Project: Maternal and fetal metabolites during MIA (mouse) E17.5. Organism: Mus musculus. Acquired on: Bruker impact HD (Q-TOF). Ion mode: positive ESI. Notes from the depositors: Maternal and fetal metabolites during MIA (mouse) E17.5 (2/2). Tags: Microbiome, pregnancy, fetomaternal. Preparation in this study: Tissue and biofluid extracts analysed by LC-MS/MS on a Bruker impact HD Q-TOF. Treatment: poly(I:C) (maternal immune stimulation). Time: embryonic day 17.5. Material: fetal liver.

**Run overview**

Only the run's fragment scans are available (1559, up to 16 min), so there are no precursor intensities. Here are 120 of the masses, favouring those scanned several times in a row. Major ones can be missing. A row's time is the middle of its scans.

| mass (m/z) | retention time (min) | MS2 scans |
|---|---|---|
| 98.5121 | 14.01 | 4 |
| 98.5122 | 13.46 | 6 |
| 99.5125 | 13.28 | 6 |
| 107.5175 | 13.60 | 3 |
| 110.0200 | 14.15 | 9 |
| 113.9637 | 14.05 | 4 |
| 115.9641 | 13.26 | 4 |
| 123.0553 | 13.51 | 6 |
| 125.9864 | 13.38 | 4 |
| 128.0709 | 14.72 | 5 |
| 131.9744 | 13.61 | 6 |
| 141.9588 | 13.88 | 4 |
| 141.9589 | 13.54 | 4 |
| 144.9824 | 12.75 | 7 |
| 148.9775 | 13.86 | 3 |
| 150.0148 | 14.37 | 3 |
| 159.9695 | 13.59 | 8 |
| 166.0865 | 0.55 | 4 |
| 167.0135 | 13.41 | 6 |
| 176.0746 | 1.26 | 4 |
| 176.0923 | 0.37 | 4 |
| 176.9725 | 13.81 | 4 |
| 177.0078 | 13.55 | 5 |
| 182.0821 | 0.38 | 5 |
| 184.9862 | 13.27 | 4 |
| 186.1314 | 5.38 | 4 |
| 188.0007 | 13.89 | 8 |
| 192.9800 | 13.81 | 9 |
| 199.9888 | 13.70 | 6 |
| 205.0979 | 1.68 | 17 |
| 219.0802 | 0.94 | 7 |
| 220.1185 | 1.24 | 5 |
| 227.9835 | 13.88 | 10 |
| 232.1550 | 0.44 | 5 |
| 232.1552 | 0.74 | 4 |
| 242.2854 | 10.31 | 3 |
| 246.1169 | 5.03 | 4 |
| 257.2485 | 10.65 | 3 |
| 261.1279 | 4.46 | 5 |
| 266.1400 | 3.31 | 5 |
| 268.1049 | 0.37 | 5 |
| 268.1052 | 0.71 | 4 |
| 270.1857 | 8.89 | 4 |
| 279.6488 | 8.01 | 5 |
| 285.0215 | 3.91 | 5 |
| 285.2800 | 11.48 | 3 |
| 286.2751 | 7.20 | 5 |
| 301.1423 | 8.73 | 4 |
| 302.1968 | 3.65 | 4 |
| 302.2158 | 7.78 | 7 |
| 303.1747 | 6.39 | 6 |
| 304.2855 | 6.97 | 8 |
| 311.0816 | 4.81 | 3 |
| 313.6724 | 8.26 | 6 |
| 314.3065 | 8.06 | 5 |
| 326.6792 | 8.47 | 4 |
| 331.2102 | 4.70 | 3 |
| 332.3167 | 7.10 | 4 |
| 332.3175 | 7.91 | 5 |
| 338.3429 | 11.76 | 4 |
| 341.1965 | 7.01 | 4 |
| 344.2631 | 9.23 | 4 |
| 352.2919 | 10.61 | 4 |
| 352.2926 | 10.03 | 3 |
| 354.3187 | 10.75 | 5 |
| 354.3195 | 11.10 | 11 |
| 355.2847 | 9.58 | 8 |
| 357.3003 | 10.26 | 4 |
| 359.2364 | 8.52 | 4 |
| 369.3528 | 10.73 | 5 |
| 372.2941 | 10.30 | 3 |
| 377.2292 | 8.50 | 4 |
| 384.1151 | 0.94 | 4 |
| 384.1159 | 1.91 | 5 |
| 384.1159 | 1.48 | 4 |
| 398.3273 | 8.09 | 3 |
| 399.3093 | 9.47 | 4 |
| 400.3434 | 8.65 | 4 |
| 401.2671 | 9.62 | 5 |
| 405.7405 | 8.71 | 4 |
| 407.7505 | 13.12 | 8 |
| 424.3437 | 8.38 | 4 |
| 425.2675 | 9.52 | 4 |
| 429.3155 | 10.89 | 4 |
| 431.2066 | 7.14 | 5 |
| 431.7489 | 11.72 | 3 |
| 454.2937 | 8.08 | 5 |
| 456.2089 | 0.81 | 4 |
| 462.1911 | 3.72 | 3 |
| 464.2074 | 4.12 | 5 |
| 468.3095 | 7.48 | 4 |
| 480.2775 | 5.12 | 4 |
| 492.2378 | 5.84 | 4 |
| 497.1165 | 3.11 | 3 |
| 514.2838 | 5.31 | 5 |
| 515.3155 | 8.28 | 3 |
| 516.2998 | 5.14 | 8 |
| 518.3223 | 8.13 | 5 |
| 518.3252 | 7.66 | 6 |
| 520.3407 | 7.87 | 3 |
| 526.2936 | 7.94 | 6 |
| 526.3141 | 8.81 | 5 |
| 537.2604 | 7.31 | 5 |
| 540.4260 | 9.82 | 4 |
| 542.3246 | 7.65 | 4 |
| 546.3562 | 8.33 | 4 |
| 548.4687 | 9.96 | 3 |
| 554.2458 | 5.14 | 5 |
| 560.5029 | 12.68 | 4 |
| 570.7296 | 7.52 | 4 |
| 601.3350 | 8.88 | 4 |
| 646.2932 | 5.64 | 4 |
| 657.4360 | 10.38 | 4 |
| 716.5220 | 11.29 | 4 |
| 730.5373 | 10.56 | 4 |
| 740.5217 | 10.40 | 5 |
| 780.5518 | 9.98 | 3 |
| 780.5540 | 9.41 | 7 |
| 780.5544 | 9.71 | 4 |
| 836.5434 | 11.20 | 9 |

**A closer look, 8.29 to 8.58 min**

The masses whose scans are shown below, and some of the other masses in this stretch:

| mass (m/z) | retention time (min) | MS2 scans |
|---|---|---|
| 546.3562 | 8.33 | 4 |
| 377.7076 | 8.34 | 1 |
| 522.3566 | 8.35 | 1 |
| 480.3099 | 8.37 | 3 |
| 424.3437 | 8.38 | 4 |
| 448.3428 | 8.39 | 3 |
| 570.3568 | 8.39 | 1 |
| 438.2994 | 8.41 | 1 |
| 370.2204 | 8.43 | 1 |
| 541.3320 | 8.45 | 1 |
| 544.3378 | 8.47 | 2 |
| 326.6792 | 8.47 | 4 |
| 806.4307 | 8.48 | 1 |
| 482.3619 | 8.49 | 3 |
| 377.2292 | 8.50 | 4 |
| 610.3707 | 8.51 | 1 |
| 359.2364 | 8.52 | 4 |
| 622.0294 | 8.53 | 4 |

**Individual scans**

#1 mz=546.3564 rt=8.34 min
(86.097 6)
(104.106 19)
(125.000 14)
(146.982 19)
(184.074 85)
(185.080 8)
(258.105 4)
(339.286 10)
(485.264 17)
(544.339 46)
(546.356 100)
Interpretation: Probably LPC 20:3, C28H52NO7P, as [M+H]+.
Assigned peaks:
- 86.097: C5H12N+
- 104.106: C5H14NO+
- 125.000: C2H6O4P+
- 184.074: C5H15NO4P+
- 546.356: precursor

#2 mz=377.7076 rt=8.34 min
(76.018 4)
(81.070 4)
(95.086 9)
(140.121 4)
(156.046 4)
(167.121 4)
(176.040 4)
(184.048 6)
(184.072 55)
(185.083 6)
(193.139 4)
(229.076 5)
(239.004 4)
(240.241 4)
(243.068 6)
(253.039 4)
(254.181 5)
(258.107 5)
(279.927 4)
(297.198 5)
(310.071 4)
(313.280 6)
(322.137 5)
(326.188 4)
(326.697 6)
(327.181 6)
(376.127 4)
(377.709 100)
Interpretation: Fragments with one fitting formula: 95.086 C7H11+, 81.070 C6H9+. No formula scored well. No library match.

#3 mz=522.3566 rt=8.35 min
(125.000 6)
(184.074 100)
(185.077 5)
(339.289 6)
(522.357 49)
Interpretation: Composition C26H53NO7P+; not identified further. Class: Glycerophospholipids.
Assigned peaks:
- 125.000: C2H6O4P+
- 184.074: C5H15NO4P+
- 339.289: C21H39O3+
- 522.357: precursor

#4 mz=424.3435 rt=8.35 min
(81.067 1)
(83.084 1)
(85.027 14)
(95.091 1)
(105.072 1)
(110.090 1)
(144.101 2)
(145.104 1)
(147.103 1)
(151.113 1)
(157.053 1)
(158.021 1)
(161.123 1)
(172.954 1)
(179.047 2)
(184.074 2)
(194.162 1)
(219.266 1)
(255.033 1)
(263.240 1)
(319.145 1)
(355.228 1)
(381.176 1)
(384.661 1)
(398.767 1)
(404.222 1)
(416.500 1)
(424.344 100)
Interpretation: Composition C25H46NO4+; not identified further.

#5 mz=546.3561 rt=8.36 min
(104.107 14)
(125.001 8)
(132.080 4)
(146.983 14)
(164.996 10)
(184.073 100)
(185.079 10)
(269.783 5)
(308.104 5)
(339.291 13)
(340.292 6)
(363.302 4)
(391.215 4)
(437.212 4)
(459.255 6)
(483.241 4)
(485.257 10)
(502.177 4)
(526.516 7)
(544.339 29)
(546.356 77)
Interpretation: Ion C28H53NO7P+, likely [M+H]+ of C28H52NO7P; structure open. Class: Glycerophospholipids.
Assigned peaks:
- 104.107: C5H14NO+
- 125.001: C2H6O4P+
- 164.996: C4H6O5P+
- 184.073: C5H15NO4P+
- 339.291: C21H39O3+
- 363.302: C20H44O3P+
- 459.255: C23H40O7P+ loss of C5H13N
- 546.356: precursor

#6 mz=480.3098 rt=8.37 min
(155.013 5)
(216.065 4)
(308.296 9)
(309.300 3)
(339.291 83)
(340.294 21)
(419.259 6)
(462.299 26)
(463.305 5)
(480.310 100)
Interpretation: Lipid: LPE 18:1 (C23H46NO7P, [M+H]+).
Assigned peaks:
- 308.296: C20H38NO+
- 339.291: C21H39O3+
- 419.259: C21H40O6P+ loss of C2H7NO
- 462.299: C23H45NO6P+ loss of H2O
- 480.310: precursor

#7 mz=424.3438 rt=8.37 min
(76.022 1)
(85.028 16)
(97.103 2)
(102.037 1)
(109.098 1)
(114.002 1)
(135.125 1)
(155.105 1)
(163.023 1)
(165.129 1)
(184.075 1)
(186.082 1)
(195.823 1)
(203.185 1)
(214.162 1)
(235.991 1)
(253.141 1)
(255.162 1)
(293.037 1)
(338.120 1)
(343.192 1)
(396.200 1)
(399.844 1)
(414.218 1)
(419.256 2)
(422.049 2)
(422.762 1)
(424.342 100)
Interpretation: Ion formula probably C25H46NO4+. Class: Fatty Acyls.
Assigned peaks:
- 85.028: C4H5O2+
- 424.342: precursor

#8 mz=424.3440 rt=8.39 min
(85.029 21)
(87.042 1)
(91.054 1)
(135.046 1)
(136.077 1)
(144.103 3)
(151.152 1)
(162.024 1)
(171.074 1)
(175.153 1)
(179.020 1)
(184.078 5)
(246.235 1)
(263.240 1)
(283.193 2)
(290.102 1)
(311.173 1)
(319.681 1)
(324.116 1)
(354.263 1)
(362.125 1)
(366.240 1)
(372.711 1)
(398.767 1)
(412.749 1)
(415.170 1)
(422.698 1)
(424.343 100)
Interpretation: Ion formula probably C25H46NO4+. Class: Fatty Acyls.
Assigned peaks:
- 85.029: C4H5O2+
- 91.054: C7H7+
- 136.077: C8H10NO+
- 144.103: C7H14NO2+
- 283.193: C16H27O4+
- 354.263: C20H36NO4+ loss of C5H10
- 424.343: precursor

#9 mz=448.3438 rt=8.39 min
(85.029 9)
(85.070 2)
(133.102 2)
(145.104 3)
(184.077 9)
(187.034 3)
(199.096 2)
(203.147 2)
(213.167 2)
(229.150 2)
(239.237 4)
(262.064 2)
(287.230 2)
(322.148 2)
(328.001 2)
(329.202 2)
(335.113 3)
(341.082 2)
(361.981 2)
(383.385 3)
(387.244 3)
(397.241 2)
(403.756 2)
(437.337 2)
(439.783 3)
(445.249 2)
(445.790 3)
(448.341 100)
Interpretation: Fragments with one fitting formula: 133.102 C10H13+, 85.029 C4H5O2+. No formula scored well. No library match.

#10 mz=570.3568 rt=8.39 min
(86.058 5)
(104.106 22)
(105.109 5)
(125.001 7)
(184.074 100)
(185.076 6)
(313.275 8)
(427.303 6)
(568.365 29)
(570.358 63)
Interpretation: Fragments are those of a lysophosphatidylcholine. Mass fits LPC 22:5, C30H52NO7P, as [M+H]+. The chain is known only by its carbons and double bonds.
Assigned peaks:
- 104.106: C5H14NO+
- 125.001: C2H6O4P+
- 184.074: C5H15NO4P+
- 313.275: C19H37O3+
- 570.358: precursor

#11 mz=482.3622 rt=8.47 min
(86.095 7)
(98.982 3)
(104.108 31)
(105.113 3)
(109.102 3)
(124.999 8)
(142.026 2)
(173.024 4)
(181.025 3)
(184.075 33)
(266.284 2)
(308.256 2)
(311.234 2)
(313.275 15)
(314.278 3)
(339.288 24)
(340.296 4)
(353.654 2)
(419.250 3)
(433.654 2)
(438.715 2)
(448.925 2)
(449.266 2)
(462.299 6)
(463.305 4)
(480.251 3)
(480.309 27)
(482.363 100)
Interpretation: A weak lead: LPC O-16:0, C24H52NO6P, [M+H]+. This scan alone may not settle the call.
Assigned peaks:
- 104.108: C5H14NO+
- 109.102: C8H13+
- 124.999: C2H6O4P+
- 142.026: C2H9NO4P+
- 184.075: C5H15NO4P+
- 266.284: C18H36N+
- 311.234: C15H36O4P+
- 313.275: C19H37O3+
- 482.363: precursor

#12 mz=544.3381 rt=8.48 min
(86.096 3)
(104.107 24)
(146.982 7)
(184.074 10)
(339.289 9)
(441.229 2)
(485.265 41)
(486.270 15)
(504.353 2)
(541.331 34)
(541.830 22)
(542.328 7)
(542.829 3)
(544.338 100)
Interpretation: Ion C26H52NNaO7P+, likely [M+Na]+ of C26H52NO7P; structure open. Class: Glycerophospholipids.
Assigned peaks:
- 86.096: C5H12N+
- 104.107: C5H14NO+
- 146.982: C2H5NaO4P+
- 485.265: C23H43NaO7P+ loss of C3H9N
- 544.338: precursor

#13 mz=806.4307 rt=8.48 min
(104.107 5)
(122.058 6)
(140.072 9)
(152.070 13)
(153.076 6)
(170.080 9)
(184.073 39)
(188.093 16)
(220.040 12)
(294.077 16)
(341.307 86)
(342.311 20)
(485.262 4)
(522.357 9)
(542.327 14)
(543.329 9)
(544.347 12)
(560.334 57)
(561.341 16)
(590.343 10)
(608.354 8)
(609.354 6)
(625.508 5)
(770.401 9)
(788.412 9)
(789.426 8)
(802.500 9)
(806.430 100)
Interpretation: Fragments with one fitting formula: 140.072 C7H10NO2+, 104.107 C5H14NO+. No formula scored well. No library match.

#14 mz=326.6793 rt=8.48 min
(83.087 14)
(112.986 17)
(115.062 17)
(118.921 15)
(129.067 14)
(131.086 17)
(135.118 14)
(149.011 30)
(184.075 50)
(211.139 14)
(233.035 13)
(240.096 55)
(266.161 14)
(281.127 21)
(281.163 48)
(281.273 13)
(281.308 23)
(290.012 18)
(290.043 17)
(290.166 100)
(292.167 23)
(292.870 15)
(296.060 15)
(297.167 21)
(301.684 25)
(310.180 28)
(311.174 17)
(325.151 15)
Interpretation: Fragments with one fitting formula: 83.087 C6H11+. No formula scored well. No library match.

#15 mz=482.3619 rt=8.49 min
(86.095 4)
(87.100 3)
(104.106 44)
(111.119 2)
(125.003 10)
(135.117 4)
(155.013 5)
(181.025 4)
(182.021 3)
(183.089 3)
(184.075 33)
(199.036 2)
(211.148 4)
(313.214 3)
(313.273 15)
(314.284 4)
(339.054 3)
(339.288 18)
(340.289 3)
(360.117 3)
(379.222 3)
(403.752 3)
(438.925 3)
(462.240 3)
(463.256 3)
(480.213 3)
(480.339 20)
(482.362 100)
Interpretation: Composition C24H53NO6P+; not identified further. This scan alone may not settle the call.

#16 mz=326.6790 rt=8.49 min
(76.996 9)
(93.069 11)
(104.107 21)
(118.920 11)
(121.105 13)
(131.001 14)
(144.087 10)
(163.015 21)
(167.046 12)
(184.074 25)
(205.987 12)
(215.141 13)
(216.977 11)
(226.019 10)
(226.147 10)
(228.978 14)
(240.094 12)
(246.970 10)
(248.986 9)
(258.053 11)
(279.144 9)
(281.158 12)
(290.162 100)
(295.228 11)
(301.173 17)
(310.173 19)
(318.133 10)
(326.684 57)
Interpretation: Fragments with one fitting formula: 104.107 C5H14NO+, 93.069 C7H9+. Commonly read as 104.107 (choline), though other structures fit. No formula scored well. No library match.

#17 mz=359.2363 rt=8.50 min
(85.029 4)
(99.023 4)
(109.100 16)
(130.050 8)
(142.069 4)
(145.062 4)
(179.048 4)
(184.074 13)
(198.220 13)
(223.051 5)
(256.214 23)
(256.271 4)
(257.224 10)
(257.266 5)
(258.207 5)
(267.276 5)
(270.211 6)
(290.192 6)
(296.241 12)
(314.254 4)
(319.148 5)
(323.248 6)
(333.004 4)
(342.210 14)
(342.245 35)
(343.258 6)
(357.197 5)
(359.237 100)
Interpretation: Losses from the precursor: NH3 to 342.210. Fragments with one fitting formula: 130.050 C5H8NO3+, 85.029 C4H5O2+. No formula scored well. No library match.

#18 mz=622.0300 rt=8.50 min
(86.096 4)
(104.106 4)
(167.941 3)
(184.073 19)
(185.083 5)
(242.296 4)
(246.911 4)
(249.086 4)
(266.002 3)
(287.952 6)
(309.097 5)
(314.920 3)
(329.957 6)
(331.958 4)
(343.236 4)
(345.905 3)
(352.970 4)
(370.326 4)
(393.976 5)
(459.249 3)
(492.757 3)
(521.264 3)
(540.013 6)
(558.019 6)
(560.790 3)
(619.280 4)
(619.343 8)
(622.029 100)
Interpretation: Fragments with one fitting formula: 104.106 C5H14NO+, 86.096 C5H12N+. Commonly read as 104.106 (choline), though other structures fit. No formula scored well. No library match.

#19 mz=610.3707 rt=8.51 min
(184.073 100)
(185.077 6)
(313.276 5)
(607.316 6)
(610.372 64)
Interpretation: Probably PC 21:1;O2, C29H56NO10P, as [M+H]+.
Assigned peaks:
- 184.073: C5H15NO4P+
- 313.276: C19H37O3+
- 610.372: precursor

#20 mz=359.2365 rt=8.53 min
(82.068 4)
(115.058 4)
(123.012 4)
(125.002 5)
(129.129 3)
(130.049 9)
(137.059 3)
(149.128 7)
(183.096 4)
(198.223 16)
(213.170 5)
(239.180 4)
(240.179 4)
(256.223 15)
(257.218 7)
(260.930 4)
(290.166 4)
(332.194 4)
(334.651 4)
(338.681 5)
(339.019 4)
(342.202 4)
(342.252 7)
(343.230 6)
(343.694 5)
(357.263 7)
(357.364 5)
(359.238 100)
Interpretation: Fragments with one fitting formula: 130.049 C5H8NO3+, 129.129 C8H17O+. No formula scored well. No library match.

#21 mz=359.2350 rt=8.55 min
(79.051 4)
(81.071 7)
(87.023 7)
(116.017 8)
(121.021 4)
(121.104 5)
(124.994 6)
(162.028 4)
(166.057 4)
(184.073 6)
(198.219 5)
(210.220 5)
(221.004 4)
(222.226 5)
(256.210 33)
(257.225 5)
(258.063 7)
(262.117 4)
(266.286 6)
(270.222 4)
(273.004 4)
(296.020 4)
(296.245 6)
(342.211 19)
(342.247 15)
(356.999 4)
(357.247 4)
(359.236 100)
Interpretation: Losses from the precursor: NH3 to 342.211. No formula scored well. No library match.

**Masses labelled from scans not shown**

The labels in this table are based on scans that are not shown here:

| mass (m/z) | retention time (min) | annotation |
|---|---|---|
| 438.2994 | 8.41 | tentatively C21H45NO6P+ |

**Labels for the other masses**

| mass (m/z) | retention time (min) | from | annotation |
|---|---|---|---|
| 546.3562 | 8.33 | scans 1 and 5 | likely LPC 20:3, C28H52NO7P [M+H]+ |
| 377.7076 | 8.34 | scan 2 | unlabelled |
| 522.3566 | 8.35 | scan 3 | C26H53NO7P+ |
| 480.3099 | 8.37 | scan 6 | LPE 18:1, C23H46NO7P [M+H]+ |
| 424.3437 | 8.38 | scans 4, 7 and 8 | probably C25H46NO4+ |
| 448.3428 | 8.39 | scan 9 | unlabelled |
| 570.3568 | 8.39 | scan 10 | LPC 22:5, C30H52NO7P [M+H]+ |
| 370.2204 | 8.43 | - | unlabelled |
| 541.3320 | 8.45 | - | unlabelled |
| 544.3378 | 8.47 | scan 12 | probably C26H52NO7P [M+Na]+ |
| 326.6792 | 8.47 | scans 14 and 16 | unlabelled |
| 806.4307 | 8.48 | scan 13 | unlabelled |
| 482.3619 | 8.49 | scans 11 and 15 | tentatively LPC O-16:0, C24H52NO6P [M+H]+ |
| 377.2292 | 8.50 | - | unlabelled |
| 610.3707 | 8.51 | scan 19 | likely PC 21:1;O2, C29H56NO10P [M+H]+ |
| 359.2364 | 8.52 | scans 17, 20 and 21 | unlabelled |
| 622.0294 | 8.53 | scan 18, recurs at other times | unlabelled (perhaps background, or a peak's tail) |